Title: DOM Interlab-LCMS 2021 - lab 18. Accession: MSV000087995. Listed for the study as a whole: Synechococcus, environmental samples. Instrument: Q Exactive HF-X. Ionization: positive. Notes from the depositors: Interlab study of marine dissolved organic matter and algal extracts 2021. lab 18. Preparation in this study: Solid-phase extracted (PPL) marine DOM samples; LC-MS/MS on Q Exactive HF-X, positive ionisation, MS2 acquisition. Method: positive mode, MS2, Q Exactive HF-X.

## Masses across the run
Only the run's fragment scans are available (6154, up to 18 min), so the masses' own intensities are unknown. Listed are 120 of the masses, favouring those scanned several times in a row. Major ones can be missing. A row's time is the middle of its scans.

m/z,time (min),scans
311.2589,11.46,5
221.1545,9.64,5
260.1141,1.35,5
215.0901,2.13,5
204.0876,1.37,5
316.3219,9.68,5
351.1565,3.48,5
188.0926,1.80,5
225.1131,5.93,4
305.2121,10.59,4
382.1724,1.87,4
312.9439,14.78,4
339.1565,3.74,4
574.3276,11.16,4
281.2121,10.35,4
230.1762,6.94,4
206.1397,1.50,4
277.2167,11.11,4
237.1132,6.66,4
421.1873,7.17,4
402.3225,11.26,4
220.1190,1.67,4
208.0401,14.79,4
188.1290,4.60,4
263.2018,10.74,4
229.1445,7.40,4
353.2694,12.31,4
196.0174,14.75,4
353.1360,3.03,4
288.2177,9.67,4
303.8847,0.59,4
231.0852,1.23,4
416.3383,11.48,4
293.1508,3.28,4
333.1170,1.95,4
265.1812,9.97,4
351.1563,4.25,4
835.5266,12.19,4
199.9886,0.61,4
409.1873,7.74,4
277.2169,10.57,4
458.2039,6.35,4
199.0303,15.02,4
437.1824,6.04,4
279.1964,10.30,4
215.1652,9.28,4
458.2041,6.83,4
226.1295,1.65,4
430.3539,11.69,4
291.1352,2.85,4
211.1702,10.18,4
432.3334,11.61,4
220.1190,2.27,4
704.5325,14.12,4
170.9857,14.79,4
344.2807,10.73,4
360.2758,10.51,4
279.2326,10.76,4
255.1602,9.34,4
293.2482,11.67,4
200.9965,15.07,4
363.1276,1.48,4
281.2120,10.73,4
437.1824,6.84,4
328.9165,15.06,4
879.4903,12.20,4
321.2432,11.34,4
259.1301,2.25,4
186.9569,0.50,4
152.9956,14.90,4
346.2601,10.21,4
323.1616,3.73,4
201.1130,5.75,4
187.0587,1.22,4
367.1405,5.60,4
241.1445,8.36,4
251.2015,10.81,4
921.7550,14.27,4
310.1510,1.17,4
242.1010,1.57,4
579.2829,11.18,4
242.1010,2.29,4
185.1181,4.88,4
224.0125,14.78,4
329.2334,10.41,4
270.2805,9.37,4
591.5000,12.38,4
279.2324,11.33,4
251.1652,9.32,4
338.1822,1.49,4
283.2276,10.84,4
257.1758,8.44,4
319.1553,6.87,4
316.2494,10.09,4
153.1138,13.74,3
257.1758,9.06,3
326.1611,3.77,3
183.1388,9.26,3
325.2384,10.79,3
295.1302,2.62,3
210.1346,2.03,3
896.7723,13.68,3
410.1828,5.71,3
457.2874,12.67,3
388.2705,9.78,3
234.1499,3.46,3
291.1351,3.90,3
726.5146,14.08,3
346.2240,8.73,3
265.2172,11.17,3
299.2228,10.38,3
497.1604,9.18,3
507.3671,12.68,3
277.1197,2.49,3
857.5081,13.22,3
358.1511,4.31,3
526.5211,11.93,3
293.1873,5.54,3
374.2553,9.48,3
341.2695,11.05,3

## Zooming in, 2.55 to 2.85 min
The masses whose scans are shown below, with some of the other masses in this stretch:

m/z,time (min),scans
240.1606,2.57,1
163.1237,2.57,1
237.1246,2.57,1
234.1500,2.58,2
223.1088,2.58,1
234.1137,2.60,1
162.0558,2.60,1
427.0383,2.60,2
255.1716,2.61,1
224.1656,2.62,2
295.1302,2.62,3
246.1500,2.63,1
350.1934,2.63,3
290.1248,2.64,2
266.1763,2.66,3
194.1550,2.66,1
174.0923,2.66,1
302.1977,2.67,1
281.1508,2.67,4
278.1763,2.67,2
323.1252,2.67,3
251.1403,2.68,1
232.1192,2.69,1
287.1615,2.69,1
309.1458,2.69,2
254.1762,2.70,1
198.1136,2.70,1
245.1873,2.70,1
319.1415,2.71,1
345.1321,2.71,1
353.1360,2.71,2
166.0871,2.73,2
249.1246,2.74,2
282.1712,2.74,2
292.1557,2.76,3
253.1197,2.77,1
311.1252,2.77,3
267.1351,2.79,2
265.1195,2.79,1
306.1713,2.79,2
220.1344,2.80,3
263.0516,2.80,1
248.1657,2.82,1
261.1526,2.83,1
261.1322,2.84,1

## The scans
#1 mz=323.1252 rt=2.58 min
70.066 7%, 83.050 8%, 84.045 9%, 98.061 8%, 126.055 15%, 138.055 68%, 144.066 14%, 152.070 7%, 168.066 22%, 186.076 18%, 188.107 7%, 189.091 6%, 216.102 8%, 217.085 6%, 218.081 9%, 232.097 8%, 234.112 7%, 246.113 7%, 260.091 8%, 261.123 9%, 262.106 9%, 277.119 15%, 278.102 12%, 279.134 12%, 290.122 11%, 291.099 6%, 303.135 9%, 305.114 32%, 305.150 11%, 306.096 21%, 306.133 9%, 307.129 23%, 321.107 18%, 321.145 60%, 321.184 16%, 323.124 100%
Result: The ion is C15H19N2O6+.
Assigned peaks:
  70.066: C4H8N+
  83.050: C5H7O+
  84.045: C4H6NO+
  98.061: C5H8NO+
  126.055: C6H8NO2+ loss of C9H11NO4
  138.055: C7H8NO2+ loss of C8H11NO4
  144.066: C6H10NO3+ loss of C9H9NO3
  152.070: C8H10NO2+ loss of C7H9NO4
  168.066: C8H10NO3+ loss of C7H9NO3
  186.076: C8H12NO4+ loss of C7H7NO2
  188.107: C12H14NO+ loss of C3H5NO5
  189.091: C12H13O2+ loss of C3H6N2O4
  216.102: C13H14NO2+ loss of C2H5NO4
  217.085: C13H13O3+ loss of C2H6N2O3
  218.081: C12H12NO3+ loss of C3H7NO3
  232.097: C13H14NO3+ loss of C2H5NO3
  246.113: C14H16NO3+ loss of CH3NO3
  261.123: C14H17N2O3+ loss of CH2O3
  277.119: C14H17N2O4+ loss of CH2O2
  278.102: C14H16NO5+ loss of CH3NO
  279.134: C14H19N2O4+ loss of CO2
  291.099: C14H15N2O5+ loss of CH4O
  305.114: C15H17N2O5+ loss of H2O
  306.096: C15H16NO6+ loss of NH3
  323.124: precursor

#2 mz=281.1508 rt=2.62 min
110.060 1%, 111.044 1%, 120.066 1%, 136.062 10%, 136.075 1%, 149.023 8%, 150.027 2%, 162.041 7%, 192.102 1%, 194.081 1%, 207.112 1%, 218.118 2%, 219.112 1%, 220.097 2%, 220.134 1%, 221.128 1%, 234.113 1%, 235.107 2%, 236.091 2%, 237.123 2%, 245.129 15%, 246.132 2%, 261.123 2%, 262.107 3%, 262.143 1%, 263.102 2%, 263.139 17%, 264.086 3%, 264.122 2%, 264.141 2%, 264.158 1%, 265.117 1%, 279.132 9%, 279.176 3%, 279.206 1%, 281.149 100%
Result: Ion formula probably C14H21N2O4+.
Assigned peaks:
  110.060: C6H8NO+ loss of C8H13NO3
  111.044: C6H7O2+ loss of C8H14N2O2
  120.066: C4H10NO3+ loss of C10H11NO
  136.075: C8H10NO+ loss of C6H11NO3
  149.023: C8H5O3+ loss of C6H16N2O
  192.102: C11H14NO2+ loss of C3H7NO2
  194.081: C10H12NO3+ loss of C4H9NO
  207.112: C11H15N2O2+ loss of C3H6O2
  218.118: C13H16NO2+ loss of CH5NO2
  219.112: C12H15N2O2+ loss of C2H6O2
  220.097: C12H14NO3+ loss of C2H7NO
  220.134: C13H18NO2+ loss of CH3NO2
  221.128: C12H17N2O2+ loss of C2H4O2
  234.113: C13H16NO3+ loss of CH5NO
  235.107: C12H15N2O3+ loss of C2H6O
  236.091: C12H14NO4+ loss of C2H7N
  237.123: C12H17N2O3+ loss of C2H4O
  245.129: C14H17N2O2+ loss of 2 H2O
  263.139: C14H19N2O3+ loss of H2O
  281.149: precursor

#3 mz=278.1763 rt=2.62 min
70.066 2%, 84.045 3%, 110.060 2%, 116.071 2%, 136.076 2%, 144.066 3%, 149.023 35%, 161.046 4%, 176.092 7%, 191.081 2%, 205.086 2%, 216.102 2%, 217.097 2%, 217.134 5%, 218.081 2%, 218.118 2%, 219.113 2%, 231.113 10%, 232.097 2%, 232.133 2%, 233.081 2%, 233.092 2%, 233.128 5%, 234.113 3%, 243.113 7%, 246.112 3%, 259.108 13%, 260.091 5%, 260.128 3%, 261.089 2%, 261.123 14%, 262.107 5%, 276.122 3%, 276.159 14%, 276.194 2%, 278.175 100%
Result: Ion formula probably C16H24NO3+.

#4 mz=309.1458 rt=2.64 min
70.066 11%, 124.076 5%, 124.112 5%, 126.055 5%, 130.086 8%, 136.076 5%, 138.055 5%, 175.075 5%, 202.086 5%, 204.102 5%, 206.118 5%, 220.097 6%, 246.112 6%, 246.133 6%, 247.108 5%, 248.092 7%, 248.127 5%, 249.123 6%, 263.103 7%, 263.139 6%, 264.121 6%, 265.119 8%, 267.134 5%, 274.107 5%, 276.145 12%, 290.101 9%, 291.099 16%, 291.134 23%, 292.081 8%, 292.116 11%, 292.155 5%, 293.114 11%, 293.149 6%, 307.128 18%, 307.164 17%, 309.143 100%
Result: The ion is C15H21N2O5+.
Assigned peaks:
  70.066: C4H8N+
  124.076: C7H10NO+ loss of C8H11NO4
  124.112: C8H14N+ loss of C7H7NO5
  126.055: C6H8NO2+ loss of C9H13NO3
  130.086: C6H12NO2+ loss of C9H9NO3
  136.076: C8H10NO+ loss of C7H11NO4
  138.055: C7H8NO2+ loss of C8H13NO3
  175.075: C11H11O2+ loss of C4H10N2O3
  202.086: C12H12NO2+ loss of C3H9NO3
  204.102: C12H14NO2+ loss of C3H7NO3
  206.118: C12H16NO2+ loss of C3H5NO3
  220.097: C12H14NO3+ loss of C3H7NO2
  246.112: C14H16NO3+ loss of CH5NO2
  247.108: C13H15N2O3+ loss of C2H6O2
  248.092: C13H14NO4+ loss of C2H7NO
  249.123: C13H17N2O3+ loss of C2H4O2
  263.103: C13H15N2O4+ loss of C2H6O
  263.139: C14H19N2O3+ loss of CH2O2
  265.119: C13H17N2O4+ loss of C2H4O
  267.134: C13H19N2O4+ loss of C2H2O
  274.107: C15H16NO4+ loss of H2O + NH3
  291.134: C15H19N2O4+ loss of H2O
  293.114: C14H17N2O5+ loss of CH4
  309.143: precursor

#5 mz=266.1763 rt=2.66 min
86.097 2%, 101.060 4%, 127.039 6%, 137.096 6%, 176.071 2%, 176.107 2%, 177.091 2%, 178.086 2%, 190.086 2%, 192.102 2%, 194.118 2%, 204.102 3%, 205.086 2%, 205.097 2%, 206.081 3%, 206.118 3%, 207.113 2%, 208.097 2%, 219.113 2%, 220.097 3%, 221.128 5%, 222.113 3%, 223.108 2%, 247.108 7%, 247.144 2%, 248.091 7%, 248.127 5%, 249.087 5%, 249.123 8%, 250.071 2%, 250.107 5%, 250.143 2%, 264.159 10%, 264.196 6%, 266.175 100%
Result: Ion formula probably C15H24NO3+.

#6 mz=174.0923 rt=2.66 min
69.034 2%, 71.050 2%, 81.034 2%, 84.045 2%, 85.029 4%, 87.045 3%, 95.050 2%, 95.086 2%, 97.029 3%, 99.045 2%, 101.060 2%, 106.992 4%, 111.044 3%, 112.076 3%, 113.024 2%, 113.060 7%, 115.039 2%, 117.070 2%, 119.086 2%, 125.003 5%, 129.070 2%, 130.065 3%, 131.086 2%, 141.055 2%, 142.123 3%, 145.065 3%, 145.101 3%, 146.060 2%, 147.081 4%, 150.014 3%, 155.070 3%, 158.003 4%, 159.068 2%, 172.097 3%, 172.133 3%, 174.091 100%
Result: Ion formula probably C11H12NO+.

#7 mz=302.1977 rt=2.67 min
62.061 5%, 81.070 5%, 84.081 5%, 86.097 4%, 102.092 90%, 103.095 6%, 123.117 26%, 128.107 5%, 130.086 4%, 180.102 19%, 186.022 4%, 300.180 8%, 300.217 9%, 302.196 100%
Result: Tentatively CC1(C)CC(OC(=O)CCC(=O)O)CC(C)(C)N1CCO (C15H27NO5, [M+H]+).
Assigned peaks:
  62.061: C2H8NO+
  81.070: C6H9+
  84.081: C5H10N+
  86.097: C5H12N+
  102.092: C5H12NO+
  123.117: C9H15+ loss of C6H13NO5
  128.107: C7H14NO+ loss of C8H14O4
  130.086: C6H12NO2+ loss of C9H16O3
  302.196: precursor
Structure candidates for C15H27NO5 [M+H]+, most likely first:
  CC1(C)CC(OC(=O)CCC(=O)O)CC(C)(C)N1CCO 0.59
  CC1(C)CC(O)CC(C)(C)N1CCOC(=O)CCC(=O)O 0.05
  CCON1C(C)(C)CC(OC(=O)CCC(=O)O)CC1(C)C 0.04
  CC(O)N1C(C)(C)CC(OC(=O)CCC(=O)O)CC1(C)C 0.03
  none of these 0.29

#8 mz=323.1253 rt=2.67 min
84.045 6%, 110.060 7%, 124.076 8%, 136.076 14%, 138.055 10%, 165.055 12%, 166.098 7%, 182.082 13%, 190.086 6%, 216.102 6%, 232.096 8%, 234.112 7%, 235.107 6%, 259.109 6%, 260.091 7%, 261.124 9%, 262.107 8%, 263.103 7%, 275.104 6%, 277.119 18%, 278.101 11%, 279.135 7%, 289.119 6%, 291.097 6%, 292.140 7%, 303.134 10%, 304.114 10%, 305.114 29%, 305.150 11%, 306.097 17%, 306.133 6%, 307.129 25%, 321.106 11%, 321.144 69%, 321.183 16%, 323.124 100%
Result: Ion formula probably C15H19N2O6+.
Assigned peaks:
  84.045: C4H6NO+
  110.060: C6H8NO+
  124.076: C7H10NO+ loss of C8H9NO5
  136.076: C8H10NO+ loss of C7H9NO5
  138.055: C7H8NO2+ loss of C8H11NO4
  165.055: C9H9O3+ loss of C6H10N2O3
  182.082: C9H12NO3+ loss of C6H7NO3
  190.086: C11H12NO2+ loss of C4H7NO4
  216.102: C13H14NO2+ loss of C2H5NO4
  232.096: C13H14NO3+ loss of C2H5NO3
  234.112: C13H16NO3+ loss of C2H3NO3
  235.107: C12H15N2O3+ loss of C3H4O3
  259.109: C14H15N2O3+ loss of CH2O2 + H2O
  260.091: C14H14NO4+ loss of CH5NO2
  261.124: C14H17N2O3+ loss of CH2O3
  262.107: C14H16NO4+ loss of CH3NO2
  263.103: C13H15N2O4+ loss of C2H4O2
  275.104: C14H15N2O4+ loss of CH4O2
  277.119: C14H17N2O4+ loss of CH2O2
  278.101: C14H16NO5+ loss of CH3NO
  279.135: C14H19N2O4+ loss of CO2
  291.097: C14H15N2O5+ loss of CH4O
  305.114: C15H17N2O5+ loss of H2O
  306.097: C15H16NO6+ loss of NH3
  323.124: precursor

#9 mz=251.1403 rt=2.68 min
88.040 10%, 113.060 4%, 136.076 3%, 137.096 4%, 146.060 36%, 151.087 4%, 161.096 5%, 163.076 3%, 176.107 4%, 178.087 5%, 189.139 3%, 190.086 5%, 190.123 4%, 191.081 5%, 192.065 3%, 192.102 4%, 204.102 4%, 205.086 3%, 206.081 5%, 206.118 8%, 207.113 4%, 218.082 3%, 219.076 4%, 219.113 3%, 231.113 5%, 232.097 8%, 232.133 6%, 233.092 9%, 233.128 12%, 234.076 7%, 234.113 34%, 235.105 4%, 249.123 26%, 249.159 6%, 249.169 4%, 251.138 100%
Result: The ion is C13H19N2O3+.
Assigned peaks:
  88.040: C3H6NO2+ loss of C10H13NO
  113.060: C6H9O2+ loss of C7H10N2O
  136.076: C8H10NO+ loss of C5H9NO2
  137.096: C9H13O+ loss of C4H6N2O2
  146.060: C9H8NO+ loss of C4H11NO2
  151.087: C8H11N2O+ loss of C5H8O2
  161.096: C11H13O+ loss of C2H6N2O2
  163.076: C10H11O2+ loss of C3H8N2O
  176.107: C11H14NO+ loss of C2H5NO2
  178.087: C10H12NO2+ loss of C3H7NO
  189.139: C12H17N2+ loss of CH2O3
  190.086: C11H12NO2+ loss of C2H7NO
  190.123: C12H16NO+ loss of CH3NO2
  191.081: C10H11N2O2+ loss of C3H8O
  192.065: C10H10NO3+ loss of C3H9N
  192.102: C11H14NO2+ loss of C2H5NO
  204.102: C12H14NO2+ loss of CH5NO
  205.086: C12H13O3+ loss of CH6N2
  206.081: C11H12NO3+ loss of C2H7N
  206.118: C12H16NO2+ loss of CH3NO
  207.113: C11H15N2O2+ loss of C2H4O
  219.113: C12H15N2O2+ loss of CH4O
  233.128: C13H17N2O2+ loss of H2O
  234.113: C13H16NO3+ loss of NH3
  251.138: precursor

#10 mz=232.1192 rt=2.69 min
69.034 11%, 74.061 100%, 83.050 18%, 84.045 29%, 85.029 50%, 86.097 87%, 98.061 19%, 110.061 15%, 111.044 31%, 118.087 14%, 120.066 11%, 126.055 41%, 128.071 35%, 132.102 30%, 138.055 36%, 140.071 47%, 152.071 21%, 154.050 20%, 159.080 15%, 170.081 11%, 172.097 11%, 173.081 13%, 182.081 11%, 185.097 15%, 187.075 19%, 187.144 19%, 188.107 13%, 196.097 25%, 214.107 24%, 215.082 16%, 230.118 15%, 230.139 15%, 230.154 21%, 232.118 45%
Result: Ion formula probably C10H18NO5+. Likely class: Carboxylic acids and derivatives.
Assigned peaks:
  69.034: C4H5O+ loss of C6H13NO4
  74.061: C3H8NO+ loss of C7H10O4
  83.050: C5H7O+ loss of C5H11NO4
  84.045: C4H6NO+ loss of C6H12O4
  85.029: C4H5O2+ loss of C6H13NO3
  86.097: C5H12N+ loss of C5H6O5
  98.061: C5H8NO+ loss of C5H10O4
  110.061: C6H8NO+ loss of C4H10O4
  111.044: C6H7O2+ loss of C4H11NO3
  118.087: C5H12NO2+ loss of C5H6O3
  120.066: C4H10NO3+ loss of C6H8O2
  126.055: C6H8NO2+ loss of C4H10O3
  128.071: C6H10NO2+ loss of C4H8O3
  132.102: C6H14NO2+ loss of C4H4O3
  138.055: C7H8NO2+
  140.071: C7H10NO2+ loss of C3H8O3
  152.071: C8H10NO2+
  154.050: C7H8NO3+
  170.081: C8H12NO3+ loss of C2H6O2
  172.097: C8H14NO3+ loss of C2H4O2
  173.081: C8H13O4+ loss of C2H5NO
  182.081: C9H12NO3+
  196.097: C10H14NO3+ loss of 2 H2O
  214.107: C10H16NO4+ loss of H2O
  232.118: precursor

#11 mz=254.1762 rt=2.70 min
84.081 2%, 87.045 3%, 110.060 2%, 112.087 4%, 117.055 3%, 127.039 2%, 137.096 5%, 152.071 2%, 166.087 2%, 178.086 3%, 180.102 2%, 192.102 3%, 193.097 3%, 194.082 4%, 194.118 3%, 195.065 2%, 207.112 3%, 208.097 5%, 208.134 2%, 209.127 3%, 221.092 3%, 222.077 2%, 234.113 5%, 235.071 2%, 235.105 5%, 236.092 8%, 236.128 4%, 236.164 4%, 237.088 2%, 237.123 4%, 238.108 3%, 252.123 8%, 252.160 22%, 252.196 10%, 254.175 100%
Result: Likely formula C14H23NO3 ([M+H]+, ion C14H24NO3+).

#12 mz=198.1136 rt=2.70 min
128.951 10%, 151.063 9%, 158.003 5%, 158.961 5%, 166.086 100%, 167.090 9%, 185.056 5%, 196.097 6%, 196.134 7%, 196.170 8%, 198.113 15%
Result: Likely formula C10H15NO3 ([M+H]+, ion C10H16NO3+).
Assigned peaks:
  166.086: C9H12NO2+ loss of CH4O
  198.113: precursor

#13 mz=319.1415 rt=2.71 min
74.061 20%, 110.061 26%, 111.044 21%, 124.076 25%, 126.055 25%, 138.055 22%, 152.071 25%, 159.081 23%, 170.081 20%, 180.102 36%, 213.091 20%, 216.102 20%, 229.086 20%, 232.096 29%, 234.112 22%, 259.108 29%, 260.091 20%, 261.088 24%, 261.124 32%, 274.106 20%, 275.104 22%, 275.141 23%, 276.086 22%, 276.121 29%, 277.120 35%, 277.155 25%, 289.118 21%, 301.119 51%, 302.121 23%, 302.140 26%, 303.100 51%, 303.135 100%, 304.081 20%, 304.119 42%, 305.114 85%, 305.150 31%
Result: Fragments with one fitting formula: 124.076 C7H10NO+, 111.044 C6H7O2+, 110.061 C6H8NO+, 74.061 C3H8NO+.

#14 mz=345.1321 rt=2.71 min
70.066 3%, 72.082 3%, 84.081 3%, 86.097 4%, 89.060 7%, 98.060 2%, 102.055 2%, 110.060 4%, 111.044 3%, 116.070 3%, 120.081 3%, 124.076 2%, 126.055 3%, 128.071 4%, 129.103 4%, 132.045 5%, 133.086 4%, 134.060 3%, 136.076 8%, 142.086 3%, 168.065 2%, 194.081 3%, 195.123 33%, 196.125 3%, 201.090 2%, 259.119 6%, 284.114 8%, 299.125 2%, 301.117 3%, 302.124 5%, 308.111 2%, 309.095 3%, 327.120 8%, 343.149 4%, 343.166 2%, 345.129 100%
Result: Precursor loses H2O to 327.120. Fragments with one fitting formula: 120.081 C8H10N+, 116.070 C5H10NO2+, 110.060 C6H8NO+, 102.055 C4H8NO2+, 89.060 C4H9O2+, 86.097 C5H12N+, 84.081 C5H10N+, 72.082 C4H10N+, 70.066 C4H8N+. Often a marker: 89.060 (polyethylene glycol unit); isomers are possible. Ranked ion formulas (unconfirmed): C14H21N2O8+ 0.48.

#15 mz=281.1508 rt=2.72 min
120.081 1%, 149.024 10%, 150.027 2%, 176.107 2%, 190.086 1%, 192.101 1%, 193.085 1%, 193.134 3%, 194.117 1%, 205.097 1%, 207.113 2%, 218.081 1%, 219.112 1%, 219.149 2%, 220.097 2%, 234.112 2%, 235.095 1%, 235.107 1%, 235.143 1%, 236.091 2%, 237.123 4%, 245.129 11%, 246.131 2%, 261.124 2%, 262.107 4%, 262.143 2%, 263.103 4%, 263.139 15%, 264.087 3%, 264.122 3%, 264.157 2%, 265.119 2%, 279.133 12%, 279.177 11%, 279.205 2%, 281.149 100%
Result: Ion formula probably C14H21N2O4+.
Assigned peaks:
  120.081: C8H10N+ loss of C6H11NO4
  149.024: C8H5O3+ loss of C6H16N2O
  176.107: C11H14NO+ loss of C3H7NO3
  190.086: C11H12NO2+ loss of C3H9NO2
  192.101: C11H14NO2+ loss of C3H7NO2
  193.085: C11H13O3+ loss of C3H8N2O
  193.134: C11H17N2O+ loss of C3H4O3
  194.117: C11H16NO2+ loss of C3H5NO2
  205.097: C11H13N2O2+ loss of C3H8O2
  207.113: C11H15N2O2+ loss of C3H6O2
  218.081: C12H12NO3+
  219.112: C12H15N2O2+ loss of C2H6O2
  219.149: C13H19N2O+ loss of CH2O3
  220.097: C12H14NO3+ loss of C2H7NO
  234.112: C13H16NO3+ loss of CH5NO
  235.107: C12H15N2O3+ loss of C2H6O
  235.143: C13H19N2O2+ loss of CH2O2
  237.123: C12H17N2O3+ loss of C2H4O
  245.129: C14H17N2O2+ loss of 2 H2O
  263.139: C14H19N2O3+ loss of H2O
  265.119: C13H17N2O4+ loss of CH4
  281.149: precursor

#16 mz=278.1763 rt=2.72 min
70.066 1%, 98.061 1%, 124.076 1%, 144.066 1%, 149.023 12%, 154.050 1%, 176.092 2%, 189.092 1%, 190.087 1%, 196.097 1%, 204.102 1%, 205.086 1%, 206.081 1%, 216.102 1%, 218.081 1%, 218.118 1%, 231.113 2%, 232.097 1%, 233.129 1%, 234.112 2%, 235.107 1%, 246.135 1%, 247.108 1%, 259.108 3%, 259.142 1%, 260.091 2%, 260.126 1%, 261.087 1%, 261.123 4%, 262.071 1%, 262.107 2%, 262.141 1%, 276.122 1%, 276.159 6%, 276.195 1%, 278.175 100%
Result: Ion formula probably C16H24NO3+.

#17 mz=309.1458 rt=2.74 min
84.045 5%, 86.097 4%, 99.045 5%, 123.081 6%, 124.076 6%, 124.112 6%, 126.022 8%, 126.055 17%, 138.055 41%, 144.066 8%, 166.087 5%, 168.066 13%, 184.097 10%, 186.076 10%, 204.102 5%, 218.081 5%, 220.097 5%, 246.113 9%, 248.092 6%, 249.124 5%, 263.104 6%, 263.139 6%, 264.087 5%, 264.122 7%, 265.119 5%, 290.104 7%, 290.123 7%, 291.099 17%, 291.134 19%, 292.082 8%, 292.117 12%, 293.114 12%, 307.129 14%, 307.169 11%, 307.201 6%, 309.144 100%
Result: The ion is C15H21N2O5+.
Assigned peaks:
  84.045: C4H6NO+
  86.097: C5H12N+
  99.045: C5H7O2+
  123.081: C8H11O+ loss of C7H10N2O4
  124.076: C7H10NO+ loss of C8H11NO4
  124.112: C8H14N+ loss of C7H7NO5
  126.055: C6H8NO2+ loss of C9H13NO3
  138.055: C7H8NO2+ loss of C8H13NO3
  144.066: C6H10NO3+ loss of C9H11NO2
  166.087: C9H12NO2+ loss of C6H9NO3
  168.066: C8H10NO3+ loss of C7H11NO2
  184.097: C9H14NO3+ loss of C6H7NO2
  186.076: C8H12NO4+ loss of C7H9NO
  204.102: C12H14NO2+ loss of C3H7NO3
  218.081: C12H12NO3+ loss of C3H9NO2
  220.097: C12H14NO3+ loss of C3H7NO2
  246.113: C14H16NO3+ loss of CH5NO2
  248.092: C13H14NO4+ loss of C2H7NO
  249.124: C13H17N2O3+ loss of C2H4O2
  263.104: C13H15N2O4+ loss of C2H6O
  263.139: C14H19N2O3+ loss of CH2O2
  264.087: C13H14NO5+ loss of C2H7N
  265.119: C13H17N2O4+ loss of C2H4O
  291.134: C15H19N2O4+ loss of H2O
  293.114: C14H17N2O5+ loss of CH4
  309.144: precursor

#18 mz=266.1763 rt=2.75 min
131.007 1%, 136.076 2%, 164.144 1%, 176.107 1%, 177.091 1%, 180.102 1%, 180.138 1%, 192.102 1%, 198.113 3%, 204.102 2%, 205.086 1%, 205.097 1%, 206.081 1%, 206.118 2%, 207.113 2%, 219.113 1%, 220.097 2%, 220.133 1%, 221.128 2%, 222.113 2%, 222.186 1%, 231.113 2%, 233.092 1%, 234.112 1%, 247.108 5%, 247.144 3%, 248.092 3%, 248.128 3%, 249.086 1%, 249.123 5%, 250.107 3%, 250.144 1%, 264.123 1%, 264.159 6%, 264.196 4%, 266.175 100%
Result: Ion formula probably C15H24NO3+.

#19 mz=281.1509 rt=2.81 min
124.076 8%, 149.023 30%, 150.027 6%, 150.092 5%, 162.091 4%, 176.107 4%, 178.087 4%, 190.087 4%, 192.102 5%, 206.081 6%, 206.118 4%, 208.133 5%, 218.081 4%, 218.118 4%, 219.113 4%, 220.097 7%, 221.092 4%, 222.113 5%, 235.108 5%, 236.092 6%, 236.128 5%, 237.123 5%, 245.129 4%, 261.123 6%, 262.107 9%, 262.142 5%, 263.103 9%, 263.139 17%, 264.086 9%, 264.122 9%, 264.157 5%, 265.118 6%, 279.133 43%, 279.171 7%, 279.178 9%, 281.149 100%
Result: Ion formula probably C14H21N2O4+.

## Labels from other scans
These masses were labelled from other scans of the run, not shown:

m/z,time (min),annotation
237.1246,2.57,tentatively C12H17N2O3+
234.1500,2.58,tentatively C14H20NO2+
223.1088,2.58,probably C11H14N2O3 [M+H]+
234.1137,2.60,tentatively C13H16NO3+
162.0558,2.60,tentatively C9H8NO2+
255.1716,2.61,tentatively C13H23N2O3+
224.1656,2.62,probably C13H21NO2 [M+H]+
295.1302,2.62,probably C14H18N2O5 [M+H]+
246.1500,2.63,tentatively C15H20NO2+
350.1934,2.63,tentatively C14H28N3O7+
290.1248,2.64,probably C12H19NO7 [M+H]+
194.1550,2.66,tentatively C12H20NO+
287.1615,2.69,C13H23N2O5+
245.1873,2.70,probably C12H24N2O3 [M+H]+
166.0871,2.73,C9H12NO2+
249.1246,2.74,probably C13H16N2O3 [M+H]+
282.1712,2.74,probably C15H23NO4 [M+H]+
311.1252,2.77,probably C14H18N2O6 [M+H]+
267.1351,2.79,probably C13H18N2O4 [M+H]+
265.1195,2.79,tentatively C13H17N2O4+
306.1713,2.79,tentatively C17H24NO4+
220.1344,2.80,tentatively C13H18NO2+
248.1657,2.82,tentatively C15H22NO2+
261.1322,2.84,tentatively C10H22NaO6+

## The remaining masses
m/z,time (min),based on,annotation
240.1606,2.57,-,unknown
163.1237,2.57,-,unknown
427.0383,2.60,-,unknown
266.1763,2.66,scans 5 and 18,tentatively C15H24NO3+
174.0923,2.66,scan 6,tentatively C11H12NO+
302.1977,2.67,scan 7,"tentatively CC1(C)CC(OC(=O)CCC(=O)O)CC(C)(C)N1CCO, C15H27NO5 [M+H]+, usually a lab contaminant"
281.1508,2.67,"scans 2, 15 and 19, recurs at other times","tentatively C14H21N2O4+ (perhaps background, or a peak's tail)"
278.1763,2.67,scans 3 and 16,tentatively C16H24NO3+
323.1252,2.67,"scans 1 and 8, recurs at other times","C15H19N2O6+ (perhaps background, or a peak's tail)"
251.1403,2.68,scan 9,C13H19N2O3+
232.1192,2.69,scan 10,tentatively C10H18NO5+
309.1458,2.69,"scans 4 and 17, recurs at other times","C15H21N2O5+ (perhaps background, or a peak's tail)"
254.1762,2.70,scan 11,probably C14H23NO3 [M+H]+
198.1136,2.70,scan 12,probably C10H15NO3 [M+H]+
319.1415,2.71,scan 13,unknown
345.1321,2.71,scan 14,unknown
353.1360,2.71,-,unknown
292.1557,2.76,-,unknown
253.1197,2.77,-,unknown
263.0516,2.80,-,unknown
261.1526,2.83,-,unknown